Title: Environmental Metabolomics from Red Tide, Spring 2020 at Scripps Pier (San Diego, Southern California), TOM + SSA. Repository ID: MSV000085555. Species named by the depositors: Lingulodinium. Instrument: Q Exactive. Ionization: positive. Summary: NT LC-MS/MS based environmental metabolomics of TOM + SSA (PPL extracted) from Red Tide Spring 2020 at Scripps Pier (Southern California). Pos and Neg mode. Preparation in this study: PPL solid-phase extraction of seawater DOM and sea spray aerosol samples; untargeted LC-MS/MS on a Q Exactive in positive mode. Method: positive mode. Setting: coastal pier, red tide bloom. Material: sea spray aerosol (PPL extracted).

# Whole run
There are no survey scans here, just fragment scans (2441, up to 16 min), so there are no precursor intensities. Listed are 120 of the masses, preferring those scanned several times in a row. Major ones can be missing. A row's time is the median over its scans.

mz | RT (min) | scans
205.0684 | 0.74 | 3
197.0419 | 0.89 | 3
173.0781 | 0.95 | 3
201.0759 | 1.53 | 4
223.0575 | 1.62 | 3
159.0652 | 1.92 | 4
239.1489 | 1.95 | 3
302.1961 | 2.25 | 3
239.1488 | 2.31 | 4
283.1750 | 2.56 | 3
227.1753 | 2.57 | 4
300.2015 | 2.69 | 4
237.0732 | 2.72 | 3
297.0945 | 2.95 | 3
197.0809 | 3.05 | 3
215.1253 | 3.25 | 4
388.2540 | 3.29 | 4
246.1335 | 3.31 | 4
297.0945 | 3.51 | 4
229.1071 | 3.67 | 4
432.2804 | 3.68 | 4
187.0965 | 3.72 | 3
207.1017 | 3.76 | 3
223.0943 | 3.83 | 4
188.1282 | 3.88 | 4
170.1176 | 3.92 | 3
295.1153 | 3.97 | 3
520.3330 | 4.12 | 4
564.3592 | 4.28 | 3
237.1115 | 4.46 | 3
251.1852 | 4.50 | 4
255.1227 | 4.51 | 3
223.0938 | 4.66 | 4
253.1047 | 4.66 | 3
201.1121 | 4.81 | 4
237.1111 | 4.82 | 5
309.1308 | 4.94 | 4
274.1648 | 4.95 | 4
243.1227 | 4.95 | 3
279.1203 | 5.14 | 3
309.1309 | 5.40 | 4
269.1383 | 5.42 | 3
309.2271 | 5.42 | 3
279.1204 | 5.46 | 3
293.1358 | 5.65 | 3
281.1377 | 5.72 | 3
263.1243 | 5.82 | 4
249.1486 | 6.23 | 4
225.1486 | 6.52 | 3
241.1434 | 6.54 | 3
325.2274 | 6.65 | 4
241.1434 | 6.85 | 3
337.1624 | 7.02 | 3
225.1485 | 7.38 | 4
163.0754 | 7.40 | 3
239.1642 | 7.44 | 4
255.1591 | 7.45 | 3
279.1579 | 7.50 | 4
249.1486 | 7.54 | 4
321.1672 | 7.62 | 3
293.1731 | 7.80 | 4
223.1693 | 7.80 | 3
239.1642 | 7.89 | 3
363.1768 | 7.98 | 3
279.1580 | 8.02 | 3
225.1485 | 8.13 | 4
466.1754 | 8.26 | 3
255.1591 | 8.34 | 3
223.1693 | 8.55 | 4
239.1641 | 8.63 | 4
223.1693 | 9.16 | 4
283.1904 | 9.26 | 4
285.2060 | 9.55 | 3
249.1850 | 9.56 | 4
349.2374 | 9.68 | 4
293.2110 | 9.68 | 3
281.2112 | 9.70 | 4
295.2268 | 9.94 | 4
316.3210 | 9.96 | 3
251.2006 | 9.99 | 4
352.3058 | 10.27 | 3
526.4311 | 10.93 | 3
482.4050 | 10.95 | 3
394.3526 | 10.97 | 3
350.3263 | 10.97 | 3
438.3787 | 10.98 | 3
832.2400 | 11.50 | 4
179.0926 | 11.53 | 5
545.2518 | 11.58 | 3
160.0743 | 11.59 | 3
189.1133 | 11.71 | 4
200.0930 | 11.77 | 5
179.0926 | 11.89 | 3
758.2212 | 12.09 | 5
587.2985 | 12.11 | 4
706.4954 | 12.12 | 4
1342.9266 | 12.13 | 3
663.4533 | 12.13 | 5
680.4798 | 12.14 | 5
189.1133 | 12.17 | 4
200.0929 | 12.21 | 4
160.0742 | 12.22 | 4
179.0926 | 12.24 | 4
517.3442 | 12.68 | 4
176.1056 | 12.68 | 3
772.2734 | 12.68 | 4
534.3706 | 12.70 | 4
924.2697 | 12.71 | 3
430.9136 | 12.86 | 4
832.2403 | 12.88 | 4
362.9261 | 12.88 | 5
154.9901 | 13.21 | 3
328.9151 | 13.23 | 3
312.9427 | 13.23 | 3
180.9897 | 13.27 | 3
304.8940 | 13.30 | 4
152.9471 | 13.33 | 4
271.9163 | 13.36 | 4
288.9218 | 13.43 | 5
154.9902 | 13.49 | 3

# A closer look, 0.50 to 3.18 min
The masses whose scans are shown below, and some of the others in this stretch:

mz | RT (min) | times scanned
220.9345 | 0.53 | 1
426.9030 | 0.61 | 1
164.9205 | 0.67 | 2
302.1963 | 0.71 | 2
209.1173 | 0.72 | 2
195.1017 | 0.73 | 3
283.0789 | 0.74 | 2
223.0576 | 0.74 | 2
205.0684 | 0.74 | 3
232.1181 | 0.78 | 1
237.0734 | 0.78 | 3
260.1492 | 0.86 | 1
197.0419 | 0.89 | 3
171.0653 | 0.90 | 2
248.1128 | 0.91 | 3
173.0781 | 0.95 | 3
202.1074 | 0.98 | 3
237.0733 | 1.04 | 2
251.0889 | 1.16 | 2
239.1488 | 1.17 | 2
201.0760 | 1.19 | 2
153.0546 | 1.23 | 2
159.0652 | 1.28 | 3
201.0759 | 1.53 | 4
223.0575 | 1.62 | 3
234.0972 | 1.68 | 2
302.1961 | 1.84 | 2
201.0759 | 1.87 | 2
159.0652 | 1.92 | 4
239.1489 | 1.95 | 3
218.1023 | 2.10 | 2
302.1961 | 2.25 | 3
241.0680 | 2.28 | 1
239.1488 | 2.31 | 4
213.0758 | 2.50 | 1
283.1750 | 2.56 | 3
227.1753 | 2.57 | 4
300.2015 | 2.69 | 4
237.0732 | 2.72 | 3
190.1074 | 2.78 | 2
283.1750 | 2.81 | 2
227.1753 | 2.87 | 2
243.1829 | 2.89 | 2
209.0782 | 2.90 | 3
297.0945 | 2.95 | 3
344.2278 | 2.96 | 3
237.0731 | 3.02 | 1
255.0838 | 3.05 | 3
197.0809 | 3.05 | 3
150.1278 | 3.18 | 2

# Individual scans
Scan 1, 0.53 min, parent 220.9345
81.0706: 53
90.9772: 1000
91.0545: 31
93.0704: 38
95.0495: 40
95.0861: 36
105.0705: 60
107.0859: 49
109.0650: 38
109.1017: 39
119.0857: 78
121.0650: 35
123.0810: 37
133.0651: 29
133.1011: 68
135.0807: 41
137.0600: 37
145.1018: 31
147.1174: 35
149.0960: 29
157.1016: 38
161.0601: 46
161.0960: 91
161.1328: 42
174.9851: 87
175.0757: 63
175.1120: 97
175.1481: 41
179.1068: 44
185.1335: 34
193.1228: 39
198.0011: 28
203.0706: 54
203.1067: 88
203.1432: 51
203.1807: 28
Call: No formula scored well. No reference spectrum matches.

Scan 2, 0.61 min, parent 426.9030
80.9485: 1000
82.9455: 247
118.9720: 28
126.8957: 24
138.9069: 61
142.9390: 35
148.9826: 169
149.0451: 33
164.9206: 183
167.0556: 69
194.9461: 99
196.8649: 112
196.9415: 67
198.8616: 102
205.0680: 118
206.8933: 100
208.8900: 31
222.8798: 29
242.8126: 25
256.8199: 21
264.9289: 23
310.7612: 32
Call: Reads as inorganic or metal-containing ion. (p = 0.65)

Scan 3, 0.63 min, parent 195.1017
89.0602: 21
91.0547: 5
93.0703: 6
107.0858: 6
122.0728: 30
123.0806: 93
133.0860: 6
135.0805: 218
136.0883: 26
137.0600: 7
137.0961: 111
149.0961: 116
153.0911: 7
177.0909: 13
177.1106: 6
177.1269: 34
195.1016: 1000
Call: C11H15O3+; most likely C11H14O3 as [M+H]+. No structure assigned. (p = 0.94).
Assigned peaks:
  122.0728: C8H10O+•
  136.0883: C9H12O+•
  177.0909: C11H13O2+ (loss of H2O)
  195.1016: C11H15O3+ (precursor)

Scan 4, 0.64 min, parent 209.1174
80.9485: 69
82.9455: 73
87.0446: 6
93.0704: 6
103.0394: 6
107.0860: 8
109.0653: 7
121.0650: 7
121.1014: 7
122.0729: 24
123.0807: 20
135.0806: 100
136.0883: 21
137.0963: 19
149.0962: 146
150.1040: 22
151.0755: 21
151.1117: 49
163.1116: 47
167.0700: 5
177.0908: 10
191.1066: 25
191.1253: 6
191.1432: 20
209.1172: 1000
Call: The ion is C12H17O3+. (p = 0.97).
Assigned peaks:
  87.0446: C4H7O2+
  93.0704: C7H9+
  107.0860: C8H11+
  109.0653: C7H9O+
  121.0650: C8H9O+ (loss of C4H8O2)
  122.0729: C8H10O+•
  136.0883: C9H12O+•
  150.1040: C10H14O+•
  151.0755: C9H11O2+ (loss of C3H6O)
  151.1117: C10H15O+ (loss of C2H2O2)
  163.1116: C11H15O+ (loss of CH2O2)
  177.0908: C11H13O2+ (loss of CH4O)
  191.1066: C12H15O2+ (loss of H2O)
  209.1172: C12H17O3+ (precursor)

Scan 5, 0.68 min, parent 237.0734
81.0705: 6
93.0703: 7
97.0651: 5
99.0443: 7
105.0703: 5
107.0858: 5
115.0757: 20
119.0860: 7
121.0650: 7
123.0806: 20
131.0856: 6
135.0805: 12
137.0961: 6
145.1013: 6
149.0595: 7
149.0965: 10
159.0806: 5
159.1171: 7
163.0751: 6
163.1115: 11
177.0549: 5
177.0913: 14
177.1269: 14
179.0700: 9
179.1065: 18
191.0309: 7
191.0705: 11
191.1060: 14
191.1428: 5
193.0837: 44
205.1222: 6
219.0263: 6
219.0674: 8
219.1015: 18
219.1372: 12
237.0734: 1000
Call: C10H14NaO5+; most likely C10H14O5 as [M+Na]+. No structure assigned. (p = 0.95).
Assigned peaks:
  81.0705: C6H9+
  93.0703: C7H9+
  97.0651: C6H9O+
  99.0443: C5H7O2+
  105.0703: C8H9+
  107.0858: C8H11+
  115.0757: C6H11O2+
  119.0860: C9H11+
  121.0650: C8H9O+
  149.0595: C9H9O2+
  163.0751: C10H11O2+
  177.0549: C10H9O3+
  179.0700: C10H11O3+
  193.0837: C9H14NaO3+ (loss of CO2)
  237.0734: C10H14NaO5+ (precursor)

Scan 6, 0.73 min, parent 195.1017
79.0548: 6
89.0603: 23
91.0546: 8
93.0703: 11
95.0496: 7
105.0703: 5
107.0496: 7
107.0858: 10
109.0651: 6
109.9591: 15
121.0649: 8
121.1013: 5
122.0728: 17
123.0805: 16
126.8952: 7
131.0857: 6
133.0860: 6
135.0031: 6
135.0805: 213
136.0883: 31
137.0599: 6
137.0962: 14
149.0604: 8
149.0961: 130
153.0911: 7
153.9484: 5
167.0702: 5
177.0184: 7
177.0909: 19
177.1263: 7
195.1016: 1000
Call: The ion is C11H15O3+. (p = 1.00).
Assigned peaks:
  93.0703: C7H9+
  107.0858: C8H11+ (loss of C3H4O3)
  136.0883: C9H12O+•
  177.0909: C11H13O2+ (loss of H2O)
  195.1016: C11H15O3+ (precursor)

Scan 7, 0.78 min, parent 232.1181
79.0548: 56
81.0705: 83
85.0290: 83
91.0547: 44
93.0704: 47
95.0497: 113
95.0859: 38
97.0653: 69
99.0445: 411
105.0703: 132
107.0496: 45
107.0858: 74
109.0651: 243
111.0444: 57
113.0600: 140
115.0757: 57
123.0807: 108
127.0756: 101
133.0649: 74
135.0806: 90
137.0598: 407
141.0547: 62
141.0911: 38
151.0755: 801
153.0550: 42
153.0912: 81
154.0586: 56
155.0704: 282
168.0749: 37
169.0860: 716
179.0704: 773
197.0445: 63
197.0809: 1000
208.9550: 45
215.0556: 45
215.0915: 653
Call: C10H18NO5+; most likely C10H14O5 as [M+NH4]+. No structure assigned. (p = 0.99).
Assigned peaks:
  79.0548: C6H7+
  81.0705: C6H9+
  85.0290: C4H5O2+
  91.0547: C7H7+
  93.0704: C7H9+
  95.0497: C6H7O+
  97.0653: C6H9O+
  99.0445: C5H7O2+
  105.0703: C8H9+
  107.0496: C7H7O+
  107.0858: C8H11+
  109.0651: C7H9O+
  111.0444: C6H7O2+
  113.0600: C6H9O2+
  115.0757: C6H11O2+
  127.0756: C7H11O2+
  133.0649: C9H9O+
  137.0598: C8H9O2+
  141.0547: C7H9O3+ (loss of C3H9NO2)
  151.0755: C9H11O2+
  153.0550: C8H9O3+
  153.0912: C9H13O2+ (loss of CH5NO3)
  155.0704: C8H11O3+ (loss of C2H7NO2)
  169.0860: C9H13O3+ (loss of CH5NO2)
  179.0704: C10H11O3+ (loss of 2 H2O + NH3)
  197.0809: C10H13O4+ (loss of H2O + NH3)
  215.0915: C10H15O5+ (loss of NH3)

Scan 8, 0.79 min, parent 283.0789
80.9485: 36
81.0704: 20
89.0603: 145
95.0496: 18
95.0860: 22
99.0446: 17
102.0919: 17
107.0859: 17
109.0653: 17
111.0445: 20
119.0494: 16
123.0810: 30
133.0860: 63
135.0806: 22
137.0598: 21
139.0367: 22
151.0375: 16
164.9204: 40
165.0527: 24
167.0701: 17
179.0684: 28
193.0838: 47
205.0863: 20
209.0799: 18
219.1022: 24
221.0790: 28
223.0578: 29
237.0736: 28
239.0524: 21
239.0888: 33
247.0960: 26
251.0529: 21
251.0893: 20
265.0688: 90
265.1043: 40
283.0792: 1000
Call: C11H16NaO7+; most likely C11H16O7 as [M+Na]+. No structure assigned. (p = 0.97).
Assigned peaks:
  81.0704: C6H9+
  89.0603: C4H9O2+
  95.0496: C6H7O+
  95.0860: C7H11+
  99.0446: C5H7O2+
  107.0859: C8H11+
  109.0653: C7H9O+
  111.0445: C6H7O2+
  119.0494: C8H7O+
  137.0598: C8H9O2+
  139.0367: C5H8NaO3+
  151.0375: C6H8NaO3+
  165.0527: C7H10NaO3+
  167.0701: C9H11O3+
  179.0684: C8H12NaO3+
  193.0838: C9H14NaO3+ (loss of C2H2O4)
  209.0799: C9H14NaO4+ (loss of C2H2O3)
  221.0790: C10H14NaO4+ (loss of CH2O3)
  223.0578: C9H12NaO5+ (loss of C2H4O2)
  237.0736: C10H14NaO5+ (loss of CH2O2)
  239.0524: C9H12NaO6+ (loss of C2H4O)
  239.0888: C10H16NaO5+ (loss of CO2)
  251.0529: C10H12NaO6+ (loss of CH4O)
  265.0688: C11H14NaO6+ (loss of H2O)
  283.0792: C11H16NaO7+ (precursor)

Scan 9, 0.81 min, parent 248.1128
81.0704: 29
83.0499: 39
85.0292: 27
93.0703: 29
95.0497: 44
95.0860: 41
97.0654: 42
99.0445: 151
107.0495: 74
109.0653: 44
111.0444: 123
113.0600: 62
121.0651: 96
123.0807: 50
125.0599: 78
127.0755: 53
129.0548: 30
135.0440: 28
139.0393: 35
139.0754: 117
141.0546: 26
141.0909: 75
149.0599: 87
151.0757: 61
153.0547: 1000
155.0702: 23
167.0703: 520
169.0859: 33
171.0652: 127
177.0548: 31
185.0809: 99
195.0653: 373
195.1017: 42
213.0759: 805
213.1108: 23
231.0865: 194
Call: C10H18NO6+; most likely C10H14O6 as [M+NH4]+. No structure assigned. (p = 0.99).
Assigned peaks:
  95.0497: C6H7O+
  95.0860: C7H11+
  97.0654: C6H9O+
  99.0445: C5H7O2+
  107.0495: C7H7O+
  109.0653: C7H9O+
  111.0444: C6H7O2+
  113.0600: C6H9O2+
  121.0651: C8H9O+
  125.0599: C7H9O2+
  127.0755: C7H11O2+
  139.0754: C8H11O2+
  141.0909: C8H13O2+
  149.0599: C9H9O2+
  151.0757: C9H11O2+
  153.0547: C8H9O3+
  167.0703: C9H11O3+
  171.0652: C8H11O4+ (loss of C2H7NO2)
  185.0809: C9H13O4+ (loss of CH5NO2)
  195.0653: C10H11O4+ (loss of 2 H2O + NH3)
  213.0759: C10H13O5+ (loss of H2O + NH3)
  231.0865: C10H15O6+ (loss of NH3)

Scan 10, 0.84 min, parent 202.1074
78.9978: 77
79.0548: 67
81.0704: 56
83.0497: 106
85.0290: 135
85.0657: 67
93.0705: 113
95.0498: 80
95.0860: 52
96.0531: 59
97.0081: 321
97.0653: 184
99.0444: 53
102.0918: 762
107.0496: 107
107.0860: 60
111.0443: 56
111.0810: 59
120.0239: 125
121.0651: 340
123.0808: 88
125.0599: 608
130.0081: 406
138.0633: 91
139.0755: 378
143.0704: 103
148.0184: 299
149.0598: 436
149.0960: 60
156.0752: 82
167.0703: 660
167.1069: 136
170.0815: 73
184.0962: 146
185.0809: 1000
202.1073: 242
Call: The ion is C9H16NO4+. (p = 1.00).
Assigned peaks:
  79.0548: C6H7+
  81.0704: C6H9+
  83.0497: C5H7O+
  85.0290: C4H5O2+
  85.0657: C5H9O+
  93.0705: C7H9+
  95.0498: C6H7O+
  95.0860: C7H11+
  97.0653: C6H9O+
  99.0444: C5H7O2+
  107.0496: C7H7O+
  107.0860: C8H11+ (loss of CH5NO4)
  111.0443: C6H7O2+ (loss of C3H9NO2)
  111.0810: C7H11O+ (loss of C2H5NO3)
  121.0651: C8H9O+
  125.0599: C7H9O2+ (loss of C2H7NO2)
  139.0755: C8H11O2+ (loss of CH5NO2)
  143.0704: C7H11O3+ (loss of C2H5NO)
  149.0598: C9H9O2+ (loss of 2 H2O + NH3)
  167.0703: C9H11O3+ (loss of H2O + NH3)
  170.0815: C8H12NO3+ (loss of CH4O)
  185.0809: C9H13O4+ (loss of NH3)
  202.1073: C9H16NO4+ (precursor)

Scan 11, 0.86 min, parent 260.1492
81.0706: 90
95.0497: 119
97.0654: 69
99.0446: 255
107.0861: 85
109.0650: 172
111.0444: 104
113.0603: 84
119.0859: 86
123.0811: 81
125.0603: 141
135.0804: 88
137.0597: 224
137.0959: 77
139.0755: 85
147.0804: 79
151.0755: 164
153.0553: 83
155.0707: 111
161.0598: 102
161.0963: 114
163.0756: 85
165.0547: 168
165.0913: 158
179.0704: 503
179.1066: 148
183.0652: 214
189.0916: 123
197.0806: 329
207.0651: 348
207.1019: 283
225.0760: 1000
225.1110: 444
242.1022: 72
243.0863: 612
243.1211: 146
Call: C12H22NO5+; most likely C12H18O5 as [M+NH4]+. No structure assigned. (p = 0.94).
Assigned peaks:
  81.0706: C6H9+
  95.0497: C6H7O+
  97.0654: C6H9O+
  99.0446: C5H7O2+
  107.0861: C8H11+
  109.0650: C7H9O+
  111.0444: C6H7O2+
  113.0603: C6H9O2+
  119.0859: C9H11+
  125.0603: C7H9O2+
  137.0597: C8H9O2+
  139.0755: C8H11O2+
  147.0804: C10H11O+
  151.0755: C9H11O2+
  155.0707: C8H11O3+
  161.0598: C10H9O2+
  161.0963: C11H13O+
  163.0756: C10H11O2+
  165.0547: C9H9O3+
  165.0913: C10H13O2+
  179.0704: C10H11O3+
  179.1066: C11H15O2+
  183.0652: C9H11O4+
  189.0916: C12H13O2+
  197.0806: C10H13O4+
  207.1019: C12H15O3+ (loss of 2 H2O + NH3)

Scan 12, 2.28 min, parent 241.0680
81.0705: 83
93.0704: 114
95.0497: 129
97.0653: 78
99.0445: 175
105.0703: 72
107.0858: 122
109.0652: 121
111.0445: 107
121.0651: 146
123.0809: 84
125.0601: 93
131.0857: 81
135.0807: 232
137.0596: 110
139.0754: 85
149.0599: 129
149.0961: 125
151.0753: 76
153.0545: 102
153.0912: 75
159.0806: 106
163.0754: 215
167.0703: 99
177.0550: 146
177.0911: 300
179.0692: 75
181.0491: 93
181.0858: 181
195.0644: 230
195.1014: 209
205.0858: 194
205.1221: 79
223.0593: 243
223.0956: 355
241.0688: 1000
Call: C9H14NaO6+; most likely C9H14O6 as [M+Na]+. No structure assigned. (p = 0.88).
Assigned peaks:
  81.0705: C6H9+
  93.0704: C7H9+
  95.0497: C6H7O+
  97.0653: C6H9O+
  99.0445: C5H7O2+
  105.0703: C8H9+
  109.0652: C7H9O+
  111.0445: C6H7O2+
  121.0651: C8H9O+
  125.0601: C7H9O2+
  137.0596: C8H9O2+
  139.0754: C8H11O2+
  149.0599: C9H9O2+
  153.0545: C8H9O3+
  167.0703: C9H11O3+
  179.0692: C8H12NaO3+ (loss of CH2O3)
  181.0491: C9H9O4+
  223.0593: C9H12NaO5+ (loss of H2O)
  241.0688: C9H14NaO6+ (precursor)

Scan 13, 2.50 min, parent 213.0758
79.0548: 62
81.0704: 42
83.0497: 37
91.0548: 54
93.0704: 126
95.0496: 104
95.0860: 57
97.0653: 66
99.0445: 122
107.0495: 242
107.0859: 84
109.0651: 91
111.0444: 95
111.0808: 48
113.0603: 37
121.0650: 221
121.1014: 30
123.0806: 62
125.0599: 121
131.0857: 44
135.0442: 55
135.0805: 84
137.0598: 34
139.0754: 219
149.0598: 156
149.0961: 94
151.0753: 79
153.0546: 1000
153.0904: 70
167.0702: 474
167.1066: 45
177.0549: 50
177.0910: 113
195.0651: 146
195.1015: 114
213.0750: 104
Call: C10H13O5+; most likely C10H12O5 as [M+H]+. No structure assigned. (p = 0.80).
Assigned peaks:
  79.0548: C6H7+
  81.0704: C6H9+
  91.0548: C7H7+
  93.0704: C7H9+
  95.0496: C6H7O+
  95.0860: C7H11+
  97.0653: C6H9O+
  99.0445: C5H7O2+
  107.0495: C7H7O+
  107.0859: C8H11+
  109.0651: C7H9O+
  111.0444: C6H7O2+
  111.0808: C7H11O+
  121.0650: C8H9O+ (loss of C2H4O4)
  125.0599: C7H9O2+ (loss of C3H4O3)
  135.0442: C8H7O2+ (loss of C2H6O3)
  139.0754: C8H11O2+ (loss of C2H2O3)
  149.0598: C9H9O2+ (loss of CH2O2 + H2O)
  151.0753: C9H11O2+ (loss of CH2O3)
  153.0546: C8H9O3+ (loss of C2H4O2)
  167.0702: C9H11O3+ (loss of CH2O2)
  177.0549: C10H9O3+ (loss of 2 H2O)
  195.0651: C10H11O4+ (loss of H2O)
  213.0750: C10H13O5+ (precursor)

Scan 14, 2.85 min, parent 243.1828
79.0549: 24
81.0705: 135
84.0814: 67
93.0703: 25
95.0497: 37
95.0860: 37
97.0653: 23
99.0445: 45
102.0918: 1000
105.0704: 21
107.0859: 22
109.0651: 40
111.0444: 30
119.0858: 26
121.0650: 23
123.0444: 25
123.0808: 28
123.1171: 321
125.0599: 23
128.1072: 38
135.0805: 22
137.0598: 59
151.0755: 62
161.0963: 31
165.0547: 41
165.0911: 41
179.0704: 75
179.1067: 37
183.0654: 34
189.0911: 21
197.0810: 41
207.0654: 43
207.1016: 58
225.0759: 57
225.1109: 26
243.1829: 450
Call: Low-mass fragments fit 123.1171 C9H15+, 102.0918 C5H12NO+, 84.0814 C5H10N+, 81.0705 C6H9+. No formula scored well. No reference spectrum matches.

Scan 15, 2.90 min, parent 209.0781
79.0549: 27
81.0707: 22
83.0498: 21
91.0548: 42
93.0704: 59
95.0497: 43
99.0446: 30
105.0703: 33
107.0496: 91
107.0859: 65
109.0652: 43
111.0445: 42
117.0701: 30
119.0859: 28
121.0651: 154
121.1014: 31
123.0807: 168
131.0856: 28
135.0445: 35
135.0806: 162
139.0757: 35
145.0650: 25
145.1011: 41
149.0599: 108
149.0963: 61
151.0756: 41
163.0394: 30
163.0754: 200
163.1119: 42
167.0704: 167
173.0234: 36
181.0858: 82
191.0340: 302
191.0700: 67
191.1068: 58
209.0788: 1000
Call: C9H14NaO4+; most likely C9H14O4 as [M+Na]+. No structure assigned. A better scan would help confirm this. (p = 0.75).
Assigned peaks:
  79.0549: C6H7+
  81.0707: C6H9+
  83.0498: C5H7O+
  91.0548: C7H7+
  93.0704: C7H9+
  95.0497: C6H7O+
  99.0446: C5H7O2+
  105.0703: C8H9+
  107.0496: C7H7O+
  107.0859: C8H11+
  109.0652: C7H9O+
  111.0445: C6H7O2+ (loss of C3H7NaO2)
  117.0701: C9H9+
  121.0651: C8H9O+
  135.0445: C8H7O2+
  139.0757: C8H11O2+ (loss of CH3NaO2)
  149.0599: C9H9O2+
  151.0756: C9H11O2+
  167.0704: C9H11O3+
  209.0788: C9H14NaO4+ (precursor)

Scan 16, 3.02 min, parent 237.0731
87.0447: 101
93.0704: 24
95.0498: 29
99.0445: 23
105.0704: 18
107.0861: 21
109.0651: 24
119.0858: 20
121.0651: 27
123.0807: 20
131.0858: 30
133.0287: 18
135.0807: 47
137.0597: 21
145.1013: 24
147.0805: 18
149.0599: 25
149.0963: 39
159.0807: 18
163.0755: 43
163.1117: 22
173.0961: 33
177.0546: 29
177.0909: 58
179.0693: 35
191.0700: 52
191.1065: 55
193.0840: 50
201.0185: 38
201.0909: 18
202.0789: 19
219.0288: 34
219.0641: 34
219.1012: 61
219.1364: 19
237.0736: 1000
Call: C10H14NaO5+; most likely C10H14O5 as [M+Na]+. No structure assigned. (p = 0.88).
Assigned peaks:
  87.0447: C4H7O2+
  93.0704: C7H9+
  95.0498: C6H7O+
  99.0445: C5H7O2+
  105.0704: C8H9+
  107.0861: C8H11+
  109.0651: C7H9O+
  119.0858: C9H11+
  121.0651: C8H9O+
  133.0287: C8H5O2+
  137.0597: C8H9O2+
  149.0599: C9H9O2+
  163.0755: C10H11O2+
  177.0546: C10H9O3+
  179.0693: C8H12NaO3+ (loss of C2H2O2)
  193.0840: C9H14NaO3+ (loss of CO2)
  219.0641: C10H12NaO4+ (loss of H2O)
  237.0736: C10H14NaO5+ (precursor)

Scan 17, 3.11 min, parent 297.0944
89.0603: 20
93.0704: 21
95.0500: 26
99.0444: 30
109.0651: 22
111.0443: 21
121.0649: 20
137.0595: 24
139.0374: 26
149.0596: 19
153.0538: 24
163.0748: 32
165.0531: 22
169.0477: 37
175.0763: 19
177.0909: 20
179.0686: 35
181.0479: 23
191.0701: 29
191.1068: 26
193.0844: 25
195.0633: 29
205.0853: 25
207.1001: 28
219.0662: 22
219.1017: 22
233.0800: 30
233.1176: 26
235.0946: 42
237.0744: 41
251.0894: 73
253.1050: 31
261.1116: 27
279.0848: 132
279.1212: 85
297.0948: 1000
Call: C12H18NaO7+; most likely C12H18O7 as [M+Na]+. No structure assigned. (p = 0.82).
Assigned peaks:
  89.0603: C4H9O2+
  93.0704: C7H9+
  95.0500: C6H7O+
  99.0444: C5H7O2+
  109.0651: C7H9O+
  111.0443: C6H7O2+
  121.0649: C8H9O+
  137.0595: C8H9O2+
  139.0374: C5H8NaO3+
  149.0596: C9H9O2+
  165.0531: C7H10NaO3+
  169.0477: C6H10NaO4+
  175.0763: C11H11O2+
  177.0909: C11H13O2+
  179.0686: C8H12NaO3+
  181.0479: C7H10NaO4+
  191.0701: C11H11O3+
  193.0844: C9H14NaO3+
  195.0633: C8H12NaO4+
  207.1001: C10H16NaO3+ (loss of C2H2O4)
  219.0662: C12H11O4+
  233.0800: C11H14NaO4+ (loss of CH2O2 + H2O)
  235.0946: C11H16NaO4+ (loss of CH2O3)
  237.0744: C10H14NaO5+ (loss of C2H4O2)
  251.0894: C11H16NaO5+ (loss of CH2O2)
  253.1050: C11H18NaO5+ (loss of CO2)
  279.0848: C12H16NaO6+ (loss of H2O)
  297.0948: C12H18NaO7+ (precursor)

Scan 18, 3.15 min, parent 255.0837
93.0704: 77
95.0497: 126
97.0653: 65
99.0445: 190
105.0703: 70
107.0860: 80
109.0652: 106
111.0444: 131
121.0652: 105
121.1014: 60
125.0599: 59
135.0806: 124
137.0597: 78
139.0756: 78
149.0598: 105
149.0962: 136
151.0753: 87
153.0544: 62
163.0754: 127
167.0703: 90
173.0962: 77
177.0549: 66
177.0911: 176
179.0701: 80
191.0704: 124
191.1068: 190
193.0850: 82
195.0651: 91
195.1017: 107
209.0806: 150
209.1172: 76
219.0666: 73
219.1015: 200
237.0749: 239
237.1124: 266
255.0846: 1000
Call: Best ion formula, uncertain: C10H16NaO6+. (p = 0.60).
Assigned peaks:
  93.0704: C7H9+
  95.0497: C6H7O+
  97.0653: C6H9O+
  99.0445: C5H7O2+
  105.0703: C8H9+
  107.0860: C8H11+
  109.0652: C7H9O+
  111.0444: C6H7O2+
  121.0652: C8H9O+
  125.0599: C7H9O2+
  137.0597: C8H9O2+
  139.0756: C8H11O2+
  149.0598: C9H9O2+
  151.0753: C9H11O2+
  153.0544: C8H9O3+
  163.0754: C10H11O2+
  167.0703: C9H11O3+
  177.0549: C10H9O3+
  179.0701: C10H11O3+
  193.0850: C9H14NaO3+ (loss of CH2O3)
  195.0651: C10H11O4+
  237.0749: C10H14NaO5+ (loss of H2O)
  255.0846: C10H16NaO6+ (precursor)

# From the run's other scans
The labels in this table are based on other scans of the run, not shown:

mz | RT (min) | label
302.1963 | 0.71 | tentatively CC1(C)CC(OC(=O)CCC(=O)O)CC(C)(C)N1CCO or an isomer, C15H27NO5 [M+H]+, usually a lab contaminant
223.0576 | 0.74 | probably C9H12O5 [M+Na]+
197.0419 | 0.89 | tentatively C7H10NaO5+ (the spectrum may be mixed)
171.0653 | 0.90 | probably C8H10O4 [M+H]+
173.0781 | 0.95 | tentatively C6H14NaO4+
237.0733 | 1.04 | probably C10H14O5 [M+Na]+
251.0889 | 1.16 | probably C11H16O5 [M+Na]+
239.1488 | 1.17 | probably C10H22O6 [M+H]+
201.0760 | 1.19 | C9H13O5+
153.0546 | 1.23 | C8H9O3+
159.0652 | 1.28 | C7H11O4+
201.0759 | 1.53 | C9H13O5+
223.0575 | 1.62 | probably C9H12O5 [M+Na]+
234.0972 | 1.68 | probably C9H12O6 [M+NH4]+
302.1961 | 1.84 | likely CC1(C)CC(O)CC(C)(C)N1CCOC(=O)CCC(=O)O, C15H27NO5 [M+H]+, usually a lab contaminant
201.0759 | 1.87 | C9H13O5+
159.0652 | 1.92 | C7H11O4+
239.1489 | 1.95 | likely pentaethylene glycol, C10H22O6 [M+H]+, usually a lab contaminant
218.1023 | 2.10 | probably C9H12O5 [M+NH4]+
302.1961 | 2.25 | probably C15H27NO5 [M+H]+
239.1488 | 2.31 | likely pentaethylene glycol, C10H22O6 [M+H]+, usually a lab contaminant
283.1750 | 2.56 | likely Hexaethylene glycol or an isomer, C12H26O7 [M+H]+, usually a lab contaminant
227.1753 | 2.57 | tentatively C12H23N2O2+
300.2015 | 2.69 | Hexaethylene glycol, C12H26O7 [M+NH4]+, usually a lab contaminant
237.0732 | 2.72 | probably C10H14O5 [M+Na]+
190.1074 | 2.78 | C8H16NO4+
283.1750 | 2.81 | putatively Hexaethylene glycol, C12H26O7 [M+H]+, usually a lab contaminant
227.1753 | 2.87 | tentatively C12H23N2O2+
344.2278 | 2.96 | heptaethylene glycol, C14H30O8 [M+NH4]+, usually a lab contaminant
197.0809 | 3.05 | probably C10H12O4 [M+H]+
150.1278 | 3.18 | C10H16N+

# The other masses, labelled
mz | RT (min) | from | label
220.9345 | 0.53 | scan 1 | no label
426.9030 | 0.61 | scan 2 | probably an inorganic or metal-containing ion
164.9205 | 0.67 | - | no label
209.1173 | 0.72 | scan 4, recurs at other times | C12H17O3+ (perhaps background, or a peak's tail)
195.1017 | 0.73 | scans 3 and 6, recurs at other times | probably C11H14O3 [M+H]+ (perhaps background, or a peak's tail)
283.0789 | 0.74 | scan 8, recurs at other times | probably C11H16O7 [M+Na]+ (perhaps background, or a peak's tail)
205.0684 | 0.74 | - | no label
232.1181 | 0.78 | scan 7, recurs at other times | probably C10H14O5 [M+NH4]+ (perhaps background, or a peak's tail)
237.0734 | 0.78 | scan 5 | probably C10H14O5 [M+Na]+
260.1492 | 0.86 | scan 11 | probably C12H18O5 [M+NH4]+
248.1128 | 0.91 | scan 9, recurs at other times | probably C10H14O6 [M+NH4]+ (perhaps background, or a peak's tail)
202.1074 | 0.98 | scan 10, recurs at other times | C9H16NO4+ (perhaps background, or a peak's tail)
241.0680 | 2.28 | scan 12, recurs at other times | probably C9H14O6 [M+Na]+ (perhaps background, or a peak's tail)
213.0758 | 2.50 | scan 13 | probably C10H12O5 [M+H]+
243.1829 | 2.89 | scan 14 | no label
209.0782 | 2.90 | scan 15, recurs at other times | probably C9H14O4 [M+Na]+ (perhaps background, or a peak's tail)
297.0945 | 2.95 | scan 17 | probably C12H18O7 [M+Na]+
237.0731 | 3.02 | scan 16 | probably C10H14O5 [M+Na]+
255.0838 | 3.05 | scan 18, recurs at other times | tentatively C10H16NaO6+ (perhaps background, or a peak's tail)